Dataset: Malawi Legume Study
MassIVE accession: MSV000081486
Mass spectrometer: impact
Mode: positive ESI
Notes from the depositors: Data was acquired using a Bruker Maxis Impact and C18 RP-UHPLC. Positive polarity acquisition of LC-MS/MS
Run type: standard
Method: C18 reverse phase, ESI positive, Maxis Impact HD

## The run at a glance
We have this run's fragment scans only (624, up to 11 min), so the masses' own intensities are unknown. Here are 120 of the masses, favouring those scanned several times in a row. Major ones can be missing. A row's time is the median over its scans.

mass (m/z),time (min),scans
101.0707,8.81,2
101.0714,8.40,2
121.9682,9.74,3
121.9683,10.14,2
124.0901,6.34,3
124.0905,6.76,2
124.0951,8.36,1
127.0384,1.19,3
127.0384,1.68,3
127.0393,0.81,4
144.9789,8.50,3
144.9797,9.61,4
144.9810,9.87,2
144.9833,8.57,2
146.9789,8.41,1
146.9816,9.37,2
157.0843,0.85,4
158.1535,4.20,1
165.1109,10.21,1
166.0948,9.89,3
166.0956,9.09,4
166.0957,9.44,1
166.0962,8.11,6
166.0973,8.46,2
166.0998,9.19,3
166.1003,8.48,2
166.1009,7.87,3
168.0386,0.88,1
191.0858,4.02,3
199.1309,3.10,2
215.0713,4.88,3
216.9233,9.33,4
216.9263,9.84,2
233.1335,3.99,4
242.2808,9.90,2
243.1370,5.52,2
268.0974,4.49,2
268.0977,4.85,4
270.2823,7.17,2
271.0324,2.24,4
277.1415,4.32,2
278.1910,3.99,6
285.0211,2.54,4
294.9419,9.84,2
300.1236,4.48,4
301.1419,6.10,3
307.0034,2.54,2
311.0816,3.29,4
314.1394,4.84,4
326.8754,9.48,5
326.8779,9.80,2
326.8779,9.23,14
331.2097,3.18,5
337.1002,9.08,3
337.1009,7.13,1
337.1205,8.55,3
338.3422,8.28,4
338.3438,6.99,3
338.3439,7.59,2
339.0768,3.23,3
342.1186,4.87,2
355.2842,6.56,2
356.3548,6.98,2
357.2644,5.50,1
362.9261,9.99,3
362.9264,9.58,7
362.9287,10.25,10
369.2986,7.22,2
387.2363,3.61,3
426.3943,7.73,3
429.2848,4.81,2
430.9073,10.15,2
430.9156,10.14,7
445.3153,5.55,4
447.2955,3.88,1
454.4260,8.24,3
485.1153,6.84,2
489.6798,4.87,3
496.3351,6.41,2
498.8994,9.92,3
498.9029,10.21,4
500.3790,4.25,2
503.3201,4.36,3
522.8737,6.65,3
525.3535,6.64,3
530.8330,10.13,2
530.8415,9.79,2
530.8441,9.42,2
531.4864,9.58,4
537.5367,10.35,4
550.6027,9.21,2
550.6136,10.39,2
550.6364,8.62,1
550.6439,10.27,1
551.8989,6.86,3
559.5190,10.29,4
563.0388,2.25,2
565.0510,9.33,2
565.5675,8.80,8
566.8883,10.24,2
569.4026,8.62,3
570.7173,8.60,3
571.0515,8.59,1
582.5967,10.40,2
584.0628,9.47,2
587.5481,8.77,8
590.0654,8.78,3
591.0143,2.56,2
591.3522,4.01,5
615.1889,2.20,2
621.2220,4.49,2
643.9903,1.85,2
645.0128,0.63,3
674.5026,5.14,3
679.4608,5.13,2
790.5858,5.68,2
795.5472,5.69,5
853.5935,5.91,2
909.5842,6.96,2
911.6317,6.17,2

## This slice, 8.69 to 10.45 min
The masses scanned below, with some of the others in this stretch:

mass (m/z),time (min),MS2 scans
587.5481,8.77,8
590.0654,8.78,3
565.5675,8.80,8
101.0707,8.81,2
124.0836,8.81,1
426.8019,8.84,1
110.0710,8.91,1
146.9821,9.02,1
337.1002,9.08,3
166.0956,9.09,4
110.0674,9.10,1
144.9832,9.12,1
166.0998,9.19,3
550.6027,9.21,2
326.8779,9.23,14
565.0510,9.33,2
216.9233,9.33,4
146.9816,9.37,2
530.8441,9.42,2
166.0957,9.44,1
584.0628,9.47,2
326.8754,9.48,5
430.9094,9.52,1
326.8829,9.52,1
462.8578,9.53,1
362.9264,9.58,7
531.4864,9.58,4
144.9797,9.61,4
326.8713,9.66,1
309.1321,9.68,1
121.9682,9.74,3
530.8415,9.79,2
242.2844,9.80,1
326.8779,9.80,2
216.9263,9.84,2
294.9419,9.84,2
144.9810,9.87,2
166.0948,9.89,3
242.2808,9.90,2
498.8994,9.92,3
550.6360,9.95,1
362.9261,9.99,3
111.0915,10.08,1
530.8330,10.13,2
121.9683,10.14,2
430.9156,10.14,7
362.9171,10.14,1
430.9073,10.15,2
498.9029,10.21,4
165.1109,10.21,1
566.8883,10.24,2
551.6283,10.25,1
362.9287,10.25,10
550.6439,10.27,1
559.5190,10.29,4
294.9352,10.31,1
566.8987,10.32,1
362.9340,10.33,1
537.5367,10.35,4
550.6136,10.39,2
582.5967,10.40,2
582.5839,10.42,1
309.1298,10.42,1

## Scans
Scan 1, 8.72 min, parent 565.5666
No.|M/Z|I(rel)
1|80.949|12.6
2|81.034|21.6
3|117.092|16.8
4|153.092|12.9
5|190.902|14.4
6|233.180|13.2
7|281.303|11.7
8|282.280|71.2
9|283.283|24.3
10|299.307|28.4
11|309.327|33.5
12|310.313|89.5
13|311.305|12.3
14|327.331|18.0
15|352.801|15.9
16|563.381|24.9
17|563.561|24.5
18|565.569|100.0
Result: Ion formula probably C36H73N2O2+.

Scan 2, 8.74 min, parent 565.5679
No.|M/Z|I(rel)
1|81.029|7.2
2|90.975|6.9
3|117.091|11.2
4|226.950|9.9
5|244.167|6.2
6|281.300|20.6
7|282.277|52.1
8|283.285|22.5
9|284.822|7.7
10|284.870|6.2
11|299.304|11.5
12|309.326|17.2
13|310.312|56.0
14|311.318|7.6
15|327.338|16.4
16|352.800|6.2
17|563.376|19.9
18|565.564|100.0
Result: Ion formula probably C36H73N2O2+.

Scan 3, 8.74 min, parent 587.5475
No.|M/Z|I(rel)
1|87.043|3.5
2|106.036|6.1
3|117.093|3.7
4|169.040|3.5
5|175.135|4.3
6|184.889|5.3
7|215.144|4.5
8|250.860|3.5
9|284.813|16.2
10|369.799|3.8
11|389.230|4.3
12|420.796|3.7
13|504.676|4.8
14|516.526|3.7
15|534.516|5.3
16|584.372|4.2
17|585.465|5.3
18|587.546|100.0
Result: Ion formula probably C36H72N2NaO2+. This ion alone may not settle the call.

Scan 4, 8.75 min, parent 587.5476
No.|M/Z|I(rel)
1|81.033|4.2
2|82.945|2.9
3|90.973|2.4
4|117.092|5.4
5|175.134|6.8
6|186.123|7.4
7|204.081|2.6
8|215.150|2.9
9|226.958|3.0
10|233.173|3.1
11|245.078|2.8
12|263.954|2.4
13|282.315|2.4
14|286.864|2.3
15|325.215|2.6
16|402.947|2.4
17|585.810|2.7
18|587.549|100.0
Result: Ion formula probably C36H72N2NaO2+. This ion alone may not settle the call.

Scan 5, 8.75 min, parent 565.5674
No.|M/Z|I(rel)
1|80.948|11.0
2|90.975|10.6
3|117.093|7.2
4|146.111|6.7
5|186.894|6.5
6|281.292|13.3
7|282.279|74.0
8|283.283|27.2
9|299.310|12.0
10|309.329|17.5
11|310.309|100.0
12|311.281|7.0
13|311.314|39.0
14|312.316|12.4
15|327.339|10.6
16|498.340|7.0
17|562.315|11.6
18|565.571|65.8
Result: Tentatively N-[2-(hexadecanoylamino)ethyl]octadecanamide, CCCCCCCCCCCCCCCCCC(=O)NCCNC(=O)CCCCCCCCCCCCCCC or a related isomer (C36H72N2O2, [M+H]+). A better scan would help confirm this.
Peaks:
  m/z 282.279 C18H36NO+
  m/z 309.329 C20H41N2+
  m/z 310.309 C20H40NO+
  m/z 327.339 C20H43N2O+
  m/z 565.571 C36H73N2O2+ (precursor)

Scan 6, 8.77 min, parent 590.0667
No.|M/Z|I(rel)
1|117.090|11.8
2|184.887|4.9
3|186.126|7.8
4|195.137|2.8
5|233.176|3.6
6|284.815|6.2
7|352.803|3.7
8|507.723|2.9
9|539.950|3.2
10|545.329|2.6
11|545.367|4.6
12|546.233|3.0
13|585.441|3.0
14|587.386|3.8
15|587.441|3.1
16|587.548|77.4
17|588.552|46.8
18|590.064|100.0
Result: Likely inorganic or metal-containing ion. A better scan would help confirm this.

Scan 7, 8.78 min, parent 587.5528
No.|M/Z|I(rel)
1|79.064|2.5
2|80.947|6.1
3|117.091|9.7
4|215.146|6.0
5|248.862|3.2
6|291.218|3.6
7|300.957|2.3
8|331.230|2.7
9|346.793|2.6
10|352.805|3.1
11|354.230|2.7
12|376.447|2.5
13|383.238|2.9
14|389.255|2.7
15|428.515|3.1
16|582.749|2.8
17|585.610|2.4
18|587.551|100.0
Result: Comes out with scan 5, and the two masses fit one molecule, C36H72N2O2, as [M+H]+ there and [M+Na]+ here. So this ion is probably C36H72N2NaO2+.

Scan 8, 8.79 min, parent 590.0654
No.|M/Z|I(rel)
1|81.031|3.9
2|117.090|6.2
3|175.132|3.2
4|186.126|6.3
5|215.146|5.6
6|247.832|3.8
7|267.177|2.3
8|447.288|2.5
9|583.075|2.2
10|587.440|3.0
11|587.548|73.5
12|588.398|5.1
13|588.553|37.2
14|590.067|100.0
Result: Likely inorganic or metal-containing ion.

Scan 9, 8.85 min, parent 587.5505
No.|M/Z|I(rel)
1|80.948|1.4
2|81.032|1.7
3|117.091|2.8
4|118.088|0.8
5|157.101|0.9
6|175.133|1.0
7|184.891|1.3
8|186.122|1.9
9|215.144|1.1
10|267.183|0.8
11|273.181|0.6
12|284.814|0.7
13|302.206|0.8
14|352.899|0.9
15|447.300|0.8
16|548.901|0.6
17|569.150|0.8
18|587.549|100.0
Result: Appears at about the same time as scan 5, and the two masses fit one molecule, C36H72N2O2, as [M+H]+ there and [M+Na]+ here. The ion is then C36H72N2NaO2+.

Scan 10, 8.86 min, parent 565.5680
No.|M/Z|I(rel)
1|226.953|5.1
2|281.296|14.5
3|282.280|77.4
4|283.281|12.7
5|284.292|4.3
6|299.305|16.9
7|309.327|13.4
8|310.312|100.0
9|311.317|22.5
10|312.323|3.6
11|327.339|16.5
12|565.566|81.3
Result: Likely N-[2-(hexadecanoylamino)ethyl]octadecanamide, CCCCCCCCCCCCCCCCCC(=O)NCCNC(=O)CCCCCCCCCCCCCCC or a close isomer (C36H72N2O2, [M+H]+). Likely class: Fatty Acyls.
Peaks:
  m/z 281.296 C18H37N2+
  m/z 282.280 C18H36NO+
  m/z 299.305 C18H39N2O+
  m/z 309.327 C20H41N2+
  m/z 310.312 C20H40NO+
  m/z 327.339 C20H43N2O+
  m/z 565.566 C36H73N2O2+ (precursor)

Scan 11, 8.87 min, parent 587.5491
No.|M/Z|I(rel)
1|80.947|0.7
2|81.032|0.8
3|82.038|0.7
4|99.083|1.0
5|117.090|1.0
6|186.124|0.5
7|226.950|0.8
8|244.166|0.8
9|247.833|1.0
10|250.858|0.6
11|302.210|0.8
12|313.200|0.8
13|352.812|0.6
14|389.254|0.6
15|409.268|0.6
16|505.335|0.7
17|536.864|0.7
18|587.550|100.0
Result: Appears at about the same time as scan 10, and the two masses fit one molecule, C36H72N2O2, as [M+H]+ there and [M+Na]+ here. The ion is then C36H72N2NaO2+.

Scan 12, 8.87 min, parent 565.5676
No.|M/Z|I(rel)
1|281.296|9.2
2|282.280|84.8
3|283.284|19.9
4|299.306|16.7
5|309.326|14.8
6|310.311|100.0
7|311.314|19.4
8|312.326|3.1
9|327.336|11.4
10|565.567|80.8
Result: Likely N-[2-(hexadecanoylamino)ethyl]octadecanamide, CCCCCCCCCCCCCCCCCC(=O)NCCNC(=O)CCCCCCCCCCCCCCC or a close isomer (C36H72N2O2, [M+H]+). Likely class: Fatty Acyls.
Peaks:
  m/z 281.296 C18H37N2+
  m/z 282.280 C18H36NO+
  m/z 299.306 C18H39N2O+
  m/z 309.326 C20H41N2+
  m/z 310.311 C20H40NO+
  m/z 327.336 C20H43N2O+
  m/z 565.567 C36H73N2O2+ (precursor)

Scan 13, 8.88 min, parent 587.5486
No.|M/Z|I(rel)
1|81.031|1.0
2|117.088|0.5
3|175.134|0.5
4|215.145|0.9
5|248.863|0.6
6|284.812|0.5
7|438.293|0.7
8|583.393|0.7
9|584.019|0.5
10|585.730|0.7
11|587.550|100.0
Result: Comes out with scan 10, and together they fit one molecule, C36H72N2O2, as [M+H]+ there and [M+Na]+ here. The ion is then C36H72N2NaO2+.

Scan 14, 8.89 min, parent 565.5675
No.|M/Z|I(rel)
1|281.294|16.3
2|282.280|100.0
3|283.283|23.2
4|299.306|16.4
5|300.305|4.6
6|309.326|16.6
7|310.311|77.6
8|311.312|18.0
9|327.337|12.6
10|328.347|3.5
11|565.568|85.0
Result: Likely N-[2-(hexadecanoylamino)ethyl]octadecanamide, CCCCCCCCCCCCCCCCCC(=O)NCCNC(=O)CCCCCCCCCCCCCCC or a close isomer (C36H72N2O2, [M+H]+). Likely class: Fatty Acyls.
Peaks:
  m/z 281.294 C18H37N2+
  m/z 282.280 C18H36NO+
  m/z 299.306 C18H39N2O+
  m/z 309.326 C20H41N2+
  m/z 310.311 C20H40NO+
  m/z 327.337 C20H43N2O+
  m/z 565.568 C36H73N2O2+ (precursor)

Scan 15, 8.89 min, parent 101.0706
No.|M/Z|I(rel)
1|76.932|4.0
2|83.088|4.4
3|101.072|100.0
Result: Ion formula probably C4H9N2O+. A better scan would help confirm this.

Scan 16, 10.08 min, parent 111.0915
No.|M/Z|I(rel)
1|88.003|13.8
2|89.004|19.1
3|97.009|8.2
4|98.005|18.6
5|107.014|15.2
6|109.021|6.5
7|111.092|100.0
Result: Ion formula probably C6H11N2+. A better scan would help confirm this.

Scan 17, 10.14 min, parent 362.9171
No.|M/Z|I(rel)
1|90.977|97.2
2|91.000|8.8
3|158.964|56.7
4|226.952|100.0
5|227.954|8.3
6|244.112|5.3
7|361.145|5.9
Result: Likely inorganic or metal-containing ion.

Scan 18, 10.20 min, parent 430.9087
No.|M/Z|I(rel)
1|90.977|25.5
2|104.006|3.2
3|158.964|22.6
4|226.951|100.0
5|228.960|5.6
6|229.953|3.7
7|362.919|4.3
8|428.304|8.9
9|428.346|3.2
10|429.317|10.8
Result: Likely inorganic or metal-containing ion.

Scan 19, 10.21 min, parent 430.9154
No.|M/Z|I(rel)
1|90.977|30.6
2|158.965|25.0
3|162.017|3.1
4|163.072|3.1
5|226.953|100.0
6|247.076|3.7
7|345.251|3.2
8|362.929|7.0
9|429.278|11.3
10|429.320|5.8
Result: Likely salt cluster ion.

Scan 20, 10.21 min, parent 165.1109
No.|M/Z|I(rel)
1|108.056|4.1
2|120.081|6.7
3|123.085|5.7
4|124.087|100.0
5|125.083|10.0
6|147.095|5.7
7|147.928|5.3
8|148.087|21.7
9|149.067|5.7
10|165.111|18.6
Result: Ion formula probably C6H14N4Na+. This ion alone may not settle the call.
Peaks:
  m/z 124.087 C6H10N3+
  m/z 165.111 C6H14N4Na+ (precursor)

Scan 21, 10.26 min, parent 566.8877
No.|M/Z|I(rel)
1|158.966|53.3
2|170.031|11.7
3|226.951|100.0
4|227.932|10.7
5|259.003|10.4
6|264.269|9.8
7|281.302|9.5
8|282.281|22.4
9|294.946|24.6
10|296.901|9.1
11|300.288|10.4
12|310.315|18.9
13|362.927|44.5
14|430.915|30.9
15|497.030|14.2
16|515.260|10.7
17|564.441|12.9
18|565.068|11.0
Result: Likely salt cluster ion. A better scan would help confirm this.

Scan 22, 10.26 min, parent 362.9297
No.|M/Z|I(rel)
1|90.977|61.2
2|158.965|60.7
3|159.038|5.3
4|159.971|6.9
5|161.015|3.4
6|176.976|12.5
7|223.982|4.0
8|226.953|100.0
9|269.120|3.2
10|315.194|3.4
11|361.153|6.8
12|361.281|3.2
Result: Likely salt cluster ion.

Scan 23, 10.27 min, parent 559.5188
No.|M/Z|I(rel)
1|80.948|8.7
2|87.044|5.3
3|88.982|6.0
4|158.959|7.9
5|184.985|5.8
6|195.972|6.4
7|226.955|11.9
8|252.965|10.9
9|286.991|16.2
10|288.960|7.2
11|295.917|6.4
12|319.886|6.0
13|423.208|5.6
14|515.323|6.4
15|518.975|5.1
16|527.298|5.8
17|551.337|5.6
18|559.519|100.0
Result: Ion formula probably C34H68N2NaO2+. This ion alone may not settle the call.

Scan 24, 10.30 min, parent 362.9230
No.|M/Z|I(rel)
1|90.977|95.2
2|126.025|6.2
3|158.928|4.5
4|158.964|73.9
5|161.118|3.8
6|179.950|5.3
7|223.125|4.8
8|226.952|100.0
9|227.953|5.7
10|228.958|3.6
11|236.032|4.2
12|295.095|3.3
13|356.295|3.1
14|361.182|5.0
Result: Likely salt cluster ion.

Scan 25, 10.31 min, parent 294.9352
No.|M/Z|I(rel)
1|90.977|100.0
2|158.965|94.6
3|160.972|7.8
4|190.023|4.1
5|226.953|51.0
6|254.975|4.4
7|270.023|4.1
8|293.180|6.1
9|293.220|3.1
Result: Likely inorganic or metal-containing ion.

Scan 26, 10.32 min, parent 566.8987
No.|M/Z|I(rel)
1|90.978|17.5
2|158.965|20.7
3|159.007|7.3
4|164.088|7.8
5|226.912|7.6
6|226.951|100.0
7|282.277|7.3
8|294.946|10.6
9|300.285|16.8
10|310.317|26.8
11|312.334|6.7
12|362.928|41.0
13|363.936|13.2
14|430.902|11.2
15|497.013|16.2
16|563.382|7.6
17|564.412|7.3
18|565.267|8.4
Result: Likely inorganic or metal-containing ion. A better scan would help confirm this.

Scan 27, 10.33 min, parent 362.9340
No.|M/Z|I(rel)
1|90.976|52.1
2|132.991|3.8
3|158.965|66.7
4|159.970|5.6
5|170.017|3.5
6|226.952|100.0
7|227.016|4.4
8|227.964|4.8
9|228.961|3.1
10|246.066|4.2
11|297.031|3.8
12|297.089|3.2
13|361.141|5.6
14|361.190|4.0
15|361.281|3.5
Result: Probably not a sample metabolite as such: salt cluster ion, C2H9O10SNa6+.

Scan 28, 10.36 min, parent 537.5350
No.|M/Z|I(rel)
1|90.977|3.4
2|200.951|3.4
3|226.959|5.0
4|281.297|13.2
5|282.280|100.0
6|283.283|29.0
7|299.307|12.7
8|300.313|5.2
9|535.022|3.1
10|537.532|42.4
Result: Tentatively N-[2-(hexadecanoylamino)ethyl]hexadecanamide, CCCCCCCCCCCCCCCC(=O)NCCNC(=O)CCCCCCCCCCCCCCC or a related isomer (C34H68N2O2, [M+H]+). A better scan would help confirm this.
Peaks:
  m/z 281.297 C18H37N2+
  m/z 282.280 C18H36NO+
  m/z 299.307 C18H39N2O+
  m/z 537.532 C34H69N2O2+ (precursor)

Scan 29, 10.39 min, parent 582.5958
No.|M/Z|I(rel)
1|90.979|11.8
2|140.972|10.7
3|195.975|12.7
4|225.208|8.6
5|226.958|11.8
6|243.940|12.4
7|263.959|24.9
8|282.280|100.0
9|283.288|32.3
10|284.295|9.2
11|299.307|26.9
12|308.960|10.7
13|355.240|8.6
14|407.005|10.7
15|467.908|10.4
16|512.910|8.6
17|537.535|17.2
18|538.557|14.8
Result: Tentatively N-[2-(hexadecanoylamino)ethyl]octadecanamide, CCCCCCCCCCCCCCCCCC(=O)NCCNC(=O)CCCCCCCCCCCCCCC or a related isomer (C36H72N2O2, [M+NH4]+). A better scan would help confirm this.
Peaks:
  m/z 282.280 C18H36NO+
  m/z 284.295 C18H38NO+
  m/z 299.307 C18H39N2O+
  m/z 537.535 C34H69N2O2+ loss of C2H7N
  m/z 538.557 C35H72NO2+ loss of CH4N2

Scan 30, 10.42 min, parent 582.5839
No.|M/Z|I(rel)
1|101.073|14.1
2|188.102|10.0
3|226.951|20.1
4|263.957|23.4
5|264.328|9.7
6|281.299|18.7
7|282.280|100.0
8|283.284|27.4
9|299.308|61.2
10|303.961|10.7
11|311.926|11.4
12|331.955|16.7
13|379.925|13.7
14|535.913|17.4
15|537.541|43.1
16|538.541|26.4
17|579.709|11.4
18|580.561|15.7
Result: Ion formula probably C37H76NO3+. Much of the strong signal is not assigned to this ion.

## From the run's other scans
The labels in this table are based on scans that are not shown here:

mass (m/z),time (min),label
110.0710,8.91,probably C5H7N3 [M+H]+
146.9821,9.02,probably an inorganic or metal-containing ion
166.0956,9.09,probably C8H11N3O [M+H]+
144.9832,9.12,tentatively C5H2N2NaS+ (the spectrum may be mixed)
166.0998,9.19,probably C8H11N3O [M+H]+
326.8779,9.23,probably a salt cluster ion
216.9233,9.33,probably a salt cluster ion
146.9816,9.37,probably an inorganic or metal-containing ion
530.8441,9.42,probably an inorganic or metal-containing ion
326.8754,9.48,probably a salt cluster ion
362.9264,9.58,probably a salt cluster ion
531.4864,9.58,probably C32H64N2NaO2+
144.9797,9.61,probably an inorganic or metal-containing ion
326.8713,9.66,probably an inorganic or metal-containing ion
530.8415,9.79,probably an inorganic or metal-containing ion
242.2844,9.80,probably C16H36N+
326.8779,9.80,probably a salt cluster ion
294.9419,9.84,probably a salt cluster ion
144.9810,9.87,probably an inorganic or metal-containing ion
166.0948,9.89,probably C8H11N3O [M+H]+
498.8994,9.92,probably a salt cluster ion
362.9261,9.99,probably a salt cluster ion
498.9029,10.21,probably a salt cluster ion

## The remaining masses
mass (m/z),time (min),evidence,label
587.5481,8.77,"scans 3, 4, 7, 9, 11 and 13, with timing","probably [M+Na]+ of the molecule that gives 565.5675 (likely N-[2-(hexadecanoylamino)ethyl]octadecanamide or an isomer), usually a lab contaminant"
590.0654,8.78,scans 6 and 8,probably an inorganic or metal-containing ion
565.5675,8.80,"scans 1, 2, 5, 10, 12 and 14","likely N-[2-(hexadecanoylamino)ethyl]octadecanamide or an isomer, C36H72N2O2 [M+H]+, usually a lab contaminant"
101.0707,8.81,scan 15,tentatively C4H9N2O+
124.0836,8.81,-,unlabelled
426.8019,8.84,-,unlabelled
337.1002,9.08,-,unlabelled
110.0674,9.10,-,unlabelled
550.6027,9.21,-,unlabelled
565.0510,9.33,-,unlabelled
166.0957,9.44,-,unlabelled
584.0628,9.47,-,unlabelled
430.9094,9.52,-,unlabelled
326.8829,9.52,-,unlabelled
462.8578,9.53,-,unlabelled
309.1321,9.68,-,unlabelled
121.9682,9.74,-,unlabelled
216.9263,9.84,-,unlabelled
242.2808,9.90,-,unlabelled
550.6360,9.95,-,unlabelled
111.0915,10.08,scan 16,tentatively C6H11N2+
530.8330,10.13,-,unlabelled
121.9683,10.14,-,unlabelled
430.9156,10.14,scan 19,probably a salt cluster ion
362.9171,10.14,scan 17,probably an inorganic or metal-containing ion
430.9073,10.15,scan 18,probably an inorganic or metal-containing ion
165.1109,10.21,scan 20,tentatively C6H14N4Na+
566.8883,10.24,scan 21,probably a salt cluster ion
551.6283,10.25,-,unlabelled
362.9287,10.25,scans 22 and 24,probably a salt cluster ion
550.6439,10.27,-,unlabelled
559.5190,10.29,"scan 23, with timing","probably [M+Na]+ of the molecule that gives 537.5367 (tentatively N-[2-(hexadecanoylamino)ethyl]hexadecanamide or an isomer), usually a lab contaminant"
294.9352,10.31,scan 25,probably an inorganic or metal-containing ion
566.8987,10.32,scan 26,probably an inorganic or metal-containing ion
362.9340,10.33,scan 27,probably a salt cluster ion
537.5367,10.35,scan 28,"tentatively N-[2-(hexadecanoylamino)ethyl]hexadecanamide or an isomer, C34H68N2O2 [M+H]+, usually a lab contaminant"
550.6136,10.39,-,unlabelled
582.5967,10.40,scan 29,"tentatively N-[2-(hexadecanoylamino)ethyl]octadecanamide or an isomer, C36H72N2O2 [M+NH4]+, usually a lab contaminant"
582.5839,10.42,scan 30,tentatively C37H76NO3+ (the spectrum may be mixed)
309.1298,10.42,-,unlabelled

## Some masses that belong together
- At 8.80 min, 2 masses probably come from one molecule, likely N-[2-(hexadecanoylamino)ethyl]octadecanamide or an isomer (C36H72N2O2), usually a lab contaminant: 565.5675 [M+H]+ and 587.5481 [M+Na]+.
- At 10.35 min, 2 masses probably come from one molecule, tentatively N-[2-(hexadecanoylamino)ethyl]hexadecanamide or an isomer (C34H68N2O2), usually a lab contaminant: 537.5367 [M+H]+ and 559.5190 [M+Na]+.